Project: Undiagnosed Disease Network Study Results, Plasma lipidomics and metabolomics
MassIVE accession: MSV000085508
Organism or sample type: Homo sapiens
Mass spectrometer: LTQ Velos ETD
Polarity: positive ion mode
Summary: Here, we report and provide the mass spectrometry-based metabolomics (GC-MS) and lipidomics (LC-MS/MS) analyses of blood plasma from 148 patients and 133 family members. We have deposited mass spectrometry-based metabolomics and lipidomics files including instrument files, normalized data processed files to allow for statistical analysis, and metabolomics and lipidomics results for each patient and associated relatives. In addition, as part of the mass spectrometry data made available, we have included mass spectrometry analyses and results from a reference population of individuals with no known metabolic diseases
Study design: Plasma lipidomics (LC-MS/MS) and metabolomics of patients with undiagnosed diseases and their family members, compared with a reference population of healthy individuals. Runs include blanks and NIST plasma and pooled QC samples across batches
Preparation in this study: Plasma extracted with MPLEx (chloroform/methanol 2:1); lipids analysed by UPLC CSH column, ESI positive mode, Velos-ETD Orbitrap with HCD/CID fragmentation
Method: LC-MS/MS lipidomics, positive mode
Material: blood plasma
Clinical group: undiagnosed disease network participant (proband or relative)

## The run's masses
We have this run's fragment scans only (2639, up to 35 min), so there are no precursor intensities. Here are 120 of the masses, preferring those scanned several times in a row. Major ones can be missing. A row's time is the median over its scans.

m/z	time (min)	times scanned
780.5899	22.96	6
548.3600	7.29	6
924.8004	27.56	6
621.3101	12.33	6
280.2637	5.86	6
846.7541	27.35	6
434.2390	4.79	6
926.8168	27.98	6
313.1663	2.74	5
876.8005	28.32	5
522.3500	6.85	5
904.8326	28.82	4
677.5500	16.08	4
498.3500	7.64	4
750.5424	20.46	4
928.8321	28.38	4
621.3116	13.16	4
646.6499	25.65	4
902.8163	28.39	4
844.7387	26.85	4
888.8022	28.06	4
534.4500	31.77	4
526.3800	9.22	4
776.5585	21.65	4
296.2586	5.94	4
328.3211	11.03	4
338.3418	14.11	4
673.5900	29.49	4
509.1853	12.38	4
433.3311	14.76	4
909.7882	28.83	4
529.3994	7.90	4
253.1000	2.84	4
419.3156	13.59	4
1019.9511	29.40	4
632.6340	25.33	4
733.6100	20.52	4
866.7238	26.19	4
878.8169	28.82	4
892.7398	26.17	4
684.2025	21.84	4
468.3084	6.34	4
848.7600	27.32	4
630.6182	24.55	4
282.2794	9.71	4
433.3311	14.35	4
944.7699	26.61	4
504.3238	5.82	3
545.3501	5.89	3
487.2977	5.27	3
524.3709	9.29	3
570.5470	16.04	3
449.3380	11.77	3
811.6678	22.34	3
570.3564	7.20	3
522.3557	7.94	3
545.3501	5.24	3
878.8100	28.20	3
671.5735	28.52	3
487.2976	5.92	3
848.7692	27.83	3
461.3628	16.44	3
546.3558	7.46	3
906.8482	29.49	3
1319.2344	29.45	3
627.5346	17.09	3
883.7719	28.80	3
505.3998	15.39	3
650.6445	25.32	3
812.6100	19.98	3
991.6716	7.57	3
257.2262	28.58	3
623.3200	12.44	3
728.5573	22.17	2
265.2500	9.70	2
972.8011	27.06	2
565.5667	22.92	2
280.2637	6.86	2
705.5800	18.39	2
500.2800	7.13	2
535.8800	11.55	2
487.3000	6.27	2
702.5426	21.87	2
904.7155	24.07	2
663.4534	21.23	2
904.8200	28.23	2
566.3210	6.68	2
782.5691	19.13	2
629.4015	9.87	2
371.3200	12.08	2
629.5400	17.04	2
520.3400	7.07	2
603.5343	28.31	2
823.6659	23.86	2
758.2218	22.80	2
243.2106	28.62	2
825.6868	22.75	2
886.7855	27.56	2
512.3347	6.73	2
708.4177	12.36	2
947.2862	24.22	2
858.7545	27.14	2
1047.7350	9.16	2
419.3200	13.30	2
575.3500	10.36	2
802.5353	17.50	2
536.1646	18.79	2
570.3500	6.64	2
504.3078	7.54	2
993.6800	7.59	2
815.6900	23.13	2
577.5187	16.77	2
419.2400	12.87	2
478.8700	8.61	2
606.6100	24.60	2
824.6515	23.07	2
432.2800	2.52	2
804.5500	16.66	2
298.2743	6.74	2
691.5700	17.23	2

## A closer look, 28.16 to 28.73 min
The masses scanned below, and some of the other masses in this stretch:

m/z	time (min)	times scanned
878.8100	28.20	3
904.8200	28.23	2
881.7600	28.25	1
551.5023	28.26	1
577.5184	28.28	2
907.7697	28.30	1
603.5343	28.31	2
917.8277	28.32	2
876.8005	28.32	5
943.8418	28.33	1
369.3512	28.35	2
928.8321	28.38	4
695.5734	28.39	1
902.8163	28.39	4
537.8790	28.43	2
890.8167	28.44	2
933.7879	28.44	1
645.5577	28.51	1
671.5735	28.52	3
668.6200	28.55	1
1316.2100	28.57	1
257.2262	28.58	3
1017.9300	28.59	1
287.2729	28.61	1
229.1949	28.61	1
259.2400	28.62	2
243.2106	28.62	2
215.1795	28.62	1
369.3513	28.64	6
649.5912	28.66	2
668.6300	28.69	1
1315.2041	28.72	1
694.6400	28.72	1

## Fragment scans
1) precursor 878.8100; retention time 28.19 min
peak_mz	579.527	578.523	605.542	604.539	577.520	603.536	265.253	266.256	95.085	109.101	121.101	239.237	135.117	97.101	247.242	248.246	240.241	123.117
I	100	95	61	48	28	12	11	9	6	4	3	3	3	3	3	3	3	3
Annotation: Tentative composition C55H106NO6+. The selected precursor is its M+2 isotope peak.

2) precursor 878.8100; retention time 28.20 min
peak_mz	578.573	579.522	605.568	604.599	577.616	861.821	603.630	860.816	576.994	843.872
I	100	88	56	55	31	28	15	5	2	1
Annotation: Tentative composition C55H106NO6+. The selected precursor is its M+2 isotope peak.

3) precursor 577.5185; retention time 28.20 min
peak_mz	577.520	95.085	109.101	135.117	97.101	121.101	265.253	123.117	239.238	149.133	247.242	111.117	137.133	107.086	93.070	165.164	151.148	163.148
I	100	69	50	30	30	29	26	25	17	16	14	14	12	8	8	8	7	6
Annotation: Composition C37H69O4+; not identified further. Estimated probability 1.00. Class: Glycerolipids.
Assigned peaks:
- m/z 93.070 C7H9+
- m/z 95.085 C7H11+
- m/z 97.101 C7H13+
- m/z 107.086 C8H11+
- m/z 109.101 C8H13+
- m/z 111.117 C8H15+
- m/z 121.101 C9H13+
- m/z 123.117 C9H15+
- m/z 135.117 C10H15+
- m/z 137.133 C10H17+
- m/z 149.133 C11H17+
- m/z 151.148 C11H19+
- m/z 163.148 C12H19+
- m/z 165.164 C12H21+
- m/z 239.238 C16H31O+
- m/z 247.242 C18H31+
- m/z 265.253 C18H33O+
- m/z 577.520 C37H69O4+ (precursor)

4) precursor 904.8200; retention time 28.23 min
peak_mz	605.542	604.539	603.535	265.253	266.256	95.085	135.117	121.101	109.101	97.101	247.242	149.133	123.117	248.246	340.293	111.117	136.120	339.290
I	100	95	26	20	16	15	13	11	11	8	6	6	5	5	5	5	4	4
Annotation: Tentative composition C57H108NO6+. The selected precursor is its M+2 isotope peak.

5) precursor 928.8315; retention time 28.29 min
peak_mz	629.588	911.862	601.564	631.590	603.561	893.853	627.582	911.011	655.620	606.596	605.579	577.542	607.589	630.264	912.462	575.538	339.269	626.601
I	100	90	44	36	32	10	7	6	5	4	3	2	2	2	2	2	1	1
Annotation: Tentative composition C59H110NO6+. Estimated probability 0.68.
Assigned peaks:
- m/z 603.561 C39H73NO3+•
- m/z 629.588 C42H77O3+

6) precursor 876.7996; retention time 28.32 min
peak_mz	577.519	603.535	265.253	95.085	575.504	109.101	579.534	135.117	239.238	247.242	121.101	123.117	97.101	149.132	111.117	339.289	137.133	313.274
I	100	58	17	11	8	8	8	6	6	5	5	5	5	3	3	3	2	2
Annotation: [M+NH4]+ of TG 52:2, C55H102O6 (rule-based lipid annotation).
Assigned peaks:
- m/z 95.085 C7H11+
- m/z 97.101 C7H13+
- m/z 109.101 C8H13+
- m/z 121.101 C9H13+
- m/z 123.117 C9H15+
- m/z 135.117 C10H15+
- m/z 239.238 C16H31O+
- m/z 247.242 C18H31+
- m/z 265.253 C18H33O+
- m/z 575.504 C37H67O4+
- m/z 577.519 C37H69O4+
- m/z 579.534 C37H71O4+
- m/z 603.535 C39H71O4+

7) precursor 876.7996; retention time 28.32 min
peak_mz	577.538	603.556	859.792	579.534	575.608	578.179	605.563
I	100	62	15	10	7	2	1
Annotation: Composition C55H106NO6+; not identified further. This scan alone may not settle the call.

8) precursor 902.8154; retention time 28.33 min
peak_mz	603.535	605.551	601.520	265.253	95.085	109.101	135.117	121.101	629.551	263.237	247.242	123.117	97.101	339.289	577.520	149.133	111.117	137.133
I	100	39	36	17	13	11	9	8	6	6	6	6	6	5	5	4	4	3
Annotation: Lipid: TG 54:3 (C57H104O6, [M+NH4]+). Sum composition; the individual chains are not resolved.
Assigned peaks:
- m/z 95.085 C7H11+
- m/z 97.101 C7H13+
- m/z 109.101 C8H13+
- m/z 121.101 C9H13+
- m/z 123.117 C9H15+
- m/z 135.117 C10H15+
- m/z 149.133 C11H17+
- m/z 247.242 C18H31+
- m/z 263.237 C18H31O+
- m/z 265.253 C18H33O+
- m/z 339.289 C21H39O3+
- m/z 577.520 C37H69O4+
- m/z 601.520 C39H69O4+
- m/z 603.535 C39H71O4+
- m/z 605.551 C39H73O4+
- m/z 629.551 C41H73O4+

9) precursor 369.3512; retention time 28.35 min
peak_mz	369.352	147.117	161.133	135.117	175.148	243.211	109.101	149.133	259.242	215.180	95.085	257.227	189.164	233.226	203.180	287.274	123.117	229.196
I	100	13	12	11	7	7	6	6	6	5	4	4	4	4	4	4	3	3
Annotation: Composition C27H45+; not identified further. Estimated probability 1.00. Class: Steroids and steroid derivatives.
Assigned peaks:
- m/z 95.085 C7H11+
- m/z 109.101 C8H13+
- m/z 123.117 C9H15+
- m/z 135.117 C10H15+
- m/z 147.117 C11H15+
- m/z 149.133 C11H17+
- m/z 161.133 C12H17+
- m/z 175.148 C13H19+
- m/z 189.164 C14H21+
- m/z 203.180 C15H23+
- m/z 215.180 C16H23+
- m/z 229.196 C17H25+
- m/z 233.226 C17H29+
- m/z 243.211 C18H27+
- m/z 257.227 C19H29+
- m/z 259.242 C19H31+
- m/z 287.274 C21H35+ (loss of C6H10)
- m/z 369.352 C27H45+ (precursor)

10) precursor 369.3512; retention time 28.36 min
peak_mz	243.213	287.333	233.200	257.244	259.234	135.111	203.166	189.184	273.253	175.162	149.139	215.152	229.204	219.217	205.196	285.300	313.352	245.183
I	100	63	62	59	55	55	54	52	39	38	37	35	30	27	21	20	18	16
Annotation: Tentative composition C27H45+. This scan alone may not settle the call. Much of the strong signal is not assigned to this ion.

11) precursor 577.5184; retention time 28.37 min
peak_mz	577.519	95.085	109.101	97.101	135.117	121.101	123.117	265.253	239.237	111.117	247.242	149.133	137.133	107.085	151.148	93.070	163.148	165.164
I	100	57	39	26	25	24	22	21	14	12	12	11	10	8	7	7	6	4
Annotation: Composition C37H69O4+; not identified further. Estimated probability 1.00. Class: Glycerolipids.
Assigned peaks:
- m/z 93.070 C7H9+
- m/z 95.085 C7H11+
- m/z 97.101 C7H13+
- m/z 107.085 C8H11+
- m/z 109.101 C8H13+
- m/z 111.117 C8H15+
- m/z 121.101 C9H13+
- m/z 123.117 C9H15+
- m/z 135.117 C10H15+
- m/z 137.133 C10H17+
- m/z 149.133 C11H17+
- m/z 151.148 C11H19+
- m/z 163.148 C12H19+
- m/z 165.164 C12H21+
- m/z 239.237 C16H31O+
- m/z 247.242 C18H31+
- m/z 265.253 C18H33O+
- m/z 577.519 C37H69O4+ (precursor)

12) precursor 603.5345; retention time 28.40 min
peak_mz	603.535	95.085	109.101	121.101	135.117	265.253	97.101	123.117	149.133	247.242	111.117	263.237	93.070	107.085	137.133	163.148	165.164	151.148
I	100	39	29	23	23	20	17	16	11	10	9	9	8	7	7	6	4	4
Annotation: Composition C39H71O4+; not identified further. Estimated probability 1.00. Class: Glycerolipids.
Assigned peaks:
- m/z 93.070 C7H9+
- m/z 95.085 C7H11+
- m/z 97.101 C7H13+
- m/z 107.085 C8H11+
- m/z 109.101 C8H13+
- m/z 111.117 C8H15+
- m/z 121.101 C9H13+
- m/z 123.117 C9H15+
- m/z 135.117 C10H15+
- m/z 137.133 C10H17+
- m/z 149.133 C11H17+
- m/z 151.148 C11H19+
- m/z 163.148 C12H19+
- m/z 165.164 C12H21+
- m/z 247.242 C18H31+
- m/z 263.237 C18H31O+
- m/z 265.253 C18H33O+
- m/z 603.535 C39H71O4+ (precursor)

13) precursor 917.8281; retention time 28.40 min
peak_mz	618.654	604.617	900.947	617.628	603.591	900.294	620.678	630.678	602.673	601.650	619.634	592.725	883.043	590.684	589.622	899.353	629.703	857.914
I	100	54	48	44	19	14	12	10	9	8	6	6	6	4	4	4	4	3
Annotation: Tentative composition C57H109N2O6+. This ion alone may not settle the call. Estimated probability 0.72.
Assigned peaks:
- m/z 618.654 C42H84NO+

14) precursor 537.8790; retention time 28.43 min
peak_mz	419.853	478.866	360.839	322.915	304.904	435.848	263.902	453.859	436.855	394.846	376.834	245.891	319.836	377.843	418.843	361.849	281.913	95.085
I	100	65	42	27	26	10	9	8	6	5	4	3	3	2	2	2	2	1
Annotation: Reads as inorganic or metal-containing ion. Estimated probability 0.80.

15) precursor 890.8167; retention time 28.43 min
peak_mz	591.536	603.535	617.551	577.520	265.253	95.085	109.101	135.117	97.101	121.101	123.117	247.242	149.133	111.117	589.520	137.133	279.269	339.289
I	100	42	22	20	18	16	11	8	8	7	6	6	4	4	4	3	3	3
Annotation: triacylglycerol; TG 53:2; C56H104O6; [M+NH4]+.
Assigned peaks:
- m/z 95.085 C7H11+
- m/z 97.101 C7H13+
- m/z 109.101 C8H13+
- m/z 111.117 C8H15+
- m/z 121.101 C9H13+
- m/z 123.117 C9H15+
- m/z 135.117 C10H15+
- m/z 149.133 C11H17+
- m/z 247.242 C18H31+
- m/z 265.253 C18H33O+
- m/z 577.520 C37H69O4+
- m/z 591.536 C38H71O4+
- m/z 603.535 C39H71O4+
- m/z 617.551 C40H73O4+

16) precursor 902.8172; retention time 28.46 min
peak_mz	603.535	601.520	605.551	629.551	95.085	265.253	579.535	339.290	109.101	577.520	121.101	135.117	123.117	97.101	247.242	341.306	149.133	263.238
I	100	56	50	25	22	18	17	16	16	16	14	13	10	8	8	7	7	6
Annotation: [M+NH4]+ of TG 54:3, C57H104O6 (rule-based lipid annotation). Only the total of carbons and double bonds is known.
Assigned peaks:
- m/z 95.085 C7H11+
- m/z 97.101 C7H13+
- m/z 109.101 C8H13+
- m/z 121.101 C9H13+
- m/z 123.117 C9H15+
- m/z 135.117 C10H15+
- m/z 149.133 C11H17+
- m/z 247.242 C18H31+
- m/z 263.238 C18H31O+
- m/z 265.253 C18H33O+
- m/z 339.290 C21H39O3+
- m/z 341.306 C21H41O3+
- m/z 577.520 C37H69O4+
- m/z 579.535 C37H71O4+
- m/z 601.520 C39H69O4+
- m/z 603.535 C39H71O4+
- m/z 605.551 C39H73O4+
- m/z 629.551 C41H73O4+

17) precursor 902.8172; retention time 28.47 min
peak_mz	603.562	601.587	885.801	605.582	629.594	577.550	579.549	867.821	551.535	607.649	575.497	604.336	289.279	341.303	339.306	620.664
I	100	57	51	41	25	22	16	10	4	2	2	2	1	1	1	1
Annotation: Tentative composition C57H108NO6+.

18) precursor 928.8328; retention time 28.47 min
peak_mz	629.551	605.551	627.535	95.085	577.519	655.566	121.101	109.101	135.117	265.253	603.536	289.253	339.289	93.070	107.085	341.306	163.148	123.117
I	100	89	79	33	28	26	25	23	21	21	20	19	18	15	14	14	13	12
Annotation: Lipid: TG 56:4 (C59H106O6, [M+NH4]+).
Assigned peaks:
- m/z 93.070 C7H9+
- m/z 95.085 C7H11+
- m/z 107.085 C8H11+
- m/z 109.101 C8H13+
- m/z 121.101 C9H13+
- m/z 123.117 C9H15+
- m/z 135.117 C10H15+
- m/z 163.148 C12H19+
- m/z 265.253 C18H33O+
- m/z 289.253 C20H33O+
- m/z 339.289 C21H39O3+
- m/z 341.306 C21H41O3+
- m/z 577.519 C37H69O4+
- m/z 603.536 C39H71O4+
- m/z 605.551 C39H73O4+
- m/z 627.535 C41H71O4+
- m/z 629.551 C41H73O4+
- m/z 655.566 C43H75O4+

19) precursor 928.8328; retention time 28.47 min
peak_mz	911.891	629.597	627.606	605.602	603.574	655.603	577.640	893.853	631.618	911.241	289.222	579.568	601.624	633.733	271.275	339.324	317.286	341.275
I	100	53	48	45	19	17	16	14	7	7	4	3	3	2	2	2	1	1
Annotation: Tentative composition C59H110NO6+. Estimated probability 0.81. Class: Glycerolipids. This scan alone may not settle the call.
Assigned peaks:
- m/z 603.574 C40H75O3+
- m/z 605.602 C44H77+
- m/z 627.606 C43H79O2+
- m/z 655.603 C44H79O3+

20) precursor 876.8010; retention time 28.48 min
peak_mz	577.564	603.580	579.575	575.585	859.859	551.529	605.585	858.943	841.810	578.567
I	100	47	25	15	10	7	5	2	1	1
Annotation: Composition C55H106NO6+; not identified further. This scan alone may not settle the call.

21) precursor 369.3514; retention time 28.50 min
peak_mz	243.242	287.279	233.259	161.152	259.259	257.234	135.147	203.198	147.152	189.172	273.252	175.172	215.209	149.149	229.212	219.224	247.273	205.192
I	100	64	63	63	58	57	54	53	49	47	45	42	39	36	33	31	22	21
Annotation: Composition C27H45+; not identified further. This scan alone may not settle the call. Much of the strong signal is not assigned to this ion.

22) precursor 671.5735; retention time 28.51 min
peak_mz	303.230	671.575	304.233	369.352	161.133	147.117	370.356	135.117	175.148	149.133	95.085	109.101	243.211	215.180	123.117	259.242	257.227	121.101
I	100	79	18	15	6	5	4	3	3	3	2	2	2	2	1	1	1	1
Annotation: Tentatively the lipid CE 18:2 (C45H76O2, [M+Na]+). Estimated probability 0.57.
Assigned peaks:
- m/z 147.117 C11H15+
- m/z 161.133 C12H17+
- m/z 303.230 C18H32NaO2+
- m/z 369.352 C27H45+
- m/z 671.575 C45H76NaO2+ (precursor)

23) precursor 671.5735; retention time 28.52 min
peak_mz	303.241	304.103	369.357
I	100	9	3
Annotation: Composition C45H76NaO2+; not identified further. This scan alone may not settle the call. Much of the strong signal is not assigned to this ion.

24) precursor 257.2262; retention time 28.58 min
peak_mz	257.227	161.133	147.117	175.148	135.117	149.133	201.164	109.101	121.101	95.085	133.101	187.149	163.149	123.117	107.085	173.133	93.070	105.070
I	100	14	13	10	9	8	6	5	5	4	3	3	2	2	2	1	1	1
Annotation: Composition C19H29+; not identified further. Estimated probability 1.00. Class: Steroids and steroid derivatives.
Assigned peaks:
- m/z 93.070 C7H9+
- m/z 95.085 C7H11+
- m/z 105.070 C8H9+
- m/z 107.085 C8H11+
- m/z 109.101 C8H13+
- m/z 121.101 C9H13+
- m/z 123.117 C9H15+
- m/z 133.101 C10H13+
- m/z 135.117 C10H15+
- m/z 147.117 C11H15+
- m/z 149.133 C11H17+
- m/z 161.133 C12H17+ (loss of C7H12)
- m/z 163.149 C12H19+ (loss of C7H10)
- m/z 173.133 C13H17+ (loss of C6H12)
- m/z 175.148 C13H19+ (loss of C6H10)
- m/z 187.149 C14H19+ (loss of C5H10)
- m/z 201.164 C15H21+ (loss of C4H8)
- m/z 257.227 C19H29+ (precursor)

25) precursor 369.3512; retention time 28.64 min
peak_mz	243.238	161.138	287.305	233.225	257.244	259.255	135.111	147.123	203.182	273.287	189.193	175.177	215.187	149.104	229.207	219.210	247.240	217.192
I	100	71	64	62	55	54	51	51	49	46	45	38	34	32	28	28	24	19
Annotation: No confident match or formula.

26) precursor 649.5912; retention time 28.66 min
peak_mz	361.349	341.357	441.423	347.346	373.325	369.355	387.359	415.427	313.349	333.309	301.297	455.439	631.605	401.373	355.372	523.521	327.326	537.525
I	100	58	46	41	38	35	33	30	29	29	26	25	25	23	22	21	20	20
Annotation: Tentative composition C45H77O2+. This scan alone may not settle the call.

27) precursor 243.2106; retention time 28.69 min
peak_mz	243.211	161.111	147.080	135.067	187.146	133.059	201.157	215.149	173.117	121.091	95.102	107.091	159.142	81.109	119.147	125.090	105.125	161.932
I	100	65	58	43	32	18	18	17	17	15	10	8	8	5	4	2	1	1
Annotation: Composition C18H27+; not identified further. This scan alone may not settle the call. Much of the strong signal is not assigned to this ion.

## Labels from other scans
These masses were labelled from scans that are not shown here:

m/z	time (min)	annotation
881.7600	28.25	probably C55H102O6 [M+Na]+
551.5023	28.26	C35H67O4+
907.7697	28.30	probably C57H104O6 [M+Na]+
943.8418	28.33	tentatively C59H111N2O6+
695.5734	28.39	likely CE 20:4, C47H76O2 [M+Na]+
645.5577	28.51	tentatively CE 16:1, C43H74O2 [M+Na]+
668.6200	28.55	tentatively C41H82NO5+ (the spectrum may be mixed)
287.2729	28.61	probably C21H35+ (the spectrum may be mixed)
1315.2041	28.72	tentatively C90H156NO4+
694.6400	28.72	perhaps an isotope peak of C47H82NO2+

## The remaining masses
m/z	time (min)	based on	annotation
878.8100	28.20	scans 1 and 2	perhaps an isotope peak of C55H106NO6+
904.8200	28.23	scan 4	perhaps an isotope peak of C57H108NO6+
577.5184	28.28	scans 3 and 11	C37H69O4+
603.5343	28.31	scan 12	C39H71O4+
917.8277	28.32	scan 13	tentatively C57H109N2O6+
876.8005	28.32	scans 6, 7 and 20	TG 52:2, C55H102O6 [M+NH4]+
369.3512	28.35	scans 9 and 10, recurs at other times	C27H45+ (perhaps background, or a peak's tail)
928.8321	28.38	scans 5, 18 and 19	TG 56:4, C59H106O6 [M+NH4]+
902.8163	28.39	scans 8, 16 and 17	TG 54:3, C57H104O6 [M+NH4]+
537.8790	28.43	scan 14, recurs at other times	probably an inorganic or metal-containing ion (perhaps background, or a peak's tail)
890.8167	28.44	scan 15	TG 53:2, C56H104O6 [M+NH4]+
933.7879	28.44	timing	probably [M+Na]+ of the molecule that gives 928.8321 (TG 56:4)
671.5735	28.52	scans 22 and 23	tentatively CE 18:2, C45H76O2 [M+Na]+
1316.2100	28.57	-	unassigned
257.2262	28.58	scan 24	C19H29+
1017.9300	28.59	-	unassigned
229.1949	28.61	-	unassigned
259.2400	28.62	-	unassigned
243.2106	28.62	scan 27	probably C18H27+ (the spectrum may be mixed)
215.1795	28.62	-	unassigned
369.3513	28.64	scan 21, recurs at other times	probably C27H45+ (the spectrum may be mixed) (perhaps background, or a peak's tail)
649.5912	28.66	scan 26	tentatively C45H77O2+
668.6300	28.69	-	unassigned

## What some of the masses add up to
- At 28.38 min, 2 masses probably come from one molecule, TG 56:4 (C59H106O6): 928.8321 [M+NH4]+ and 933.7879 [M+Na]+.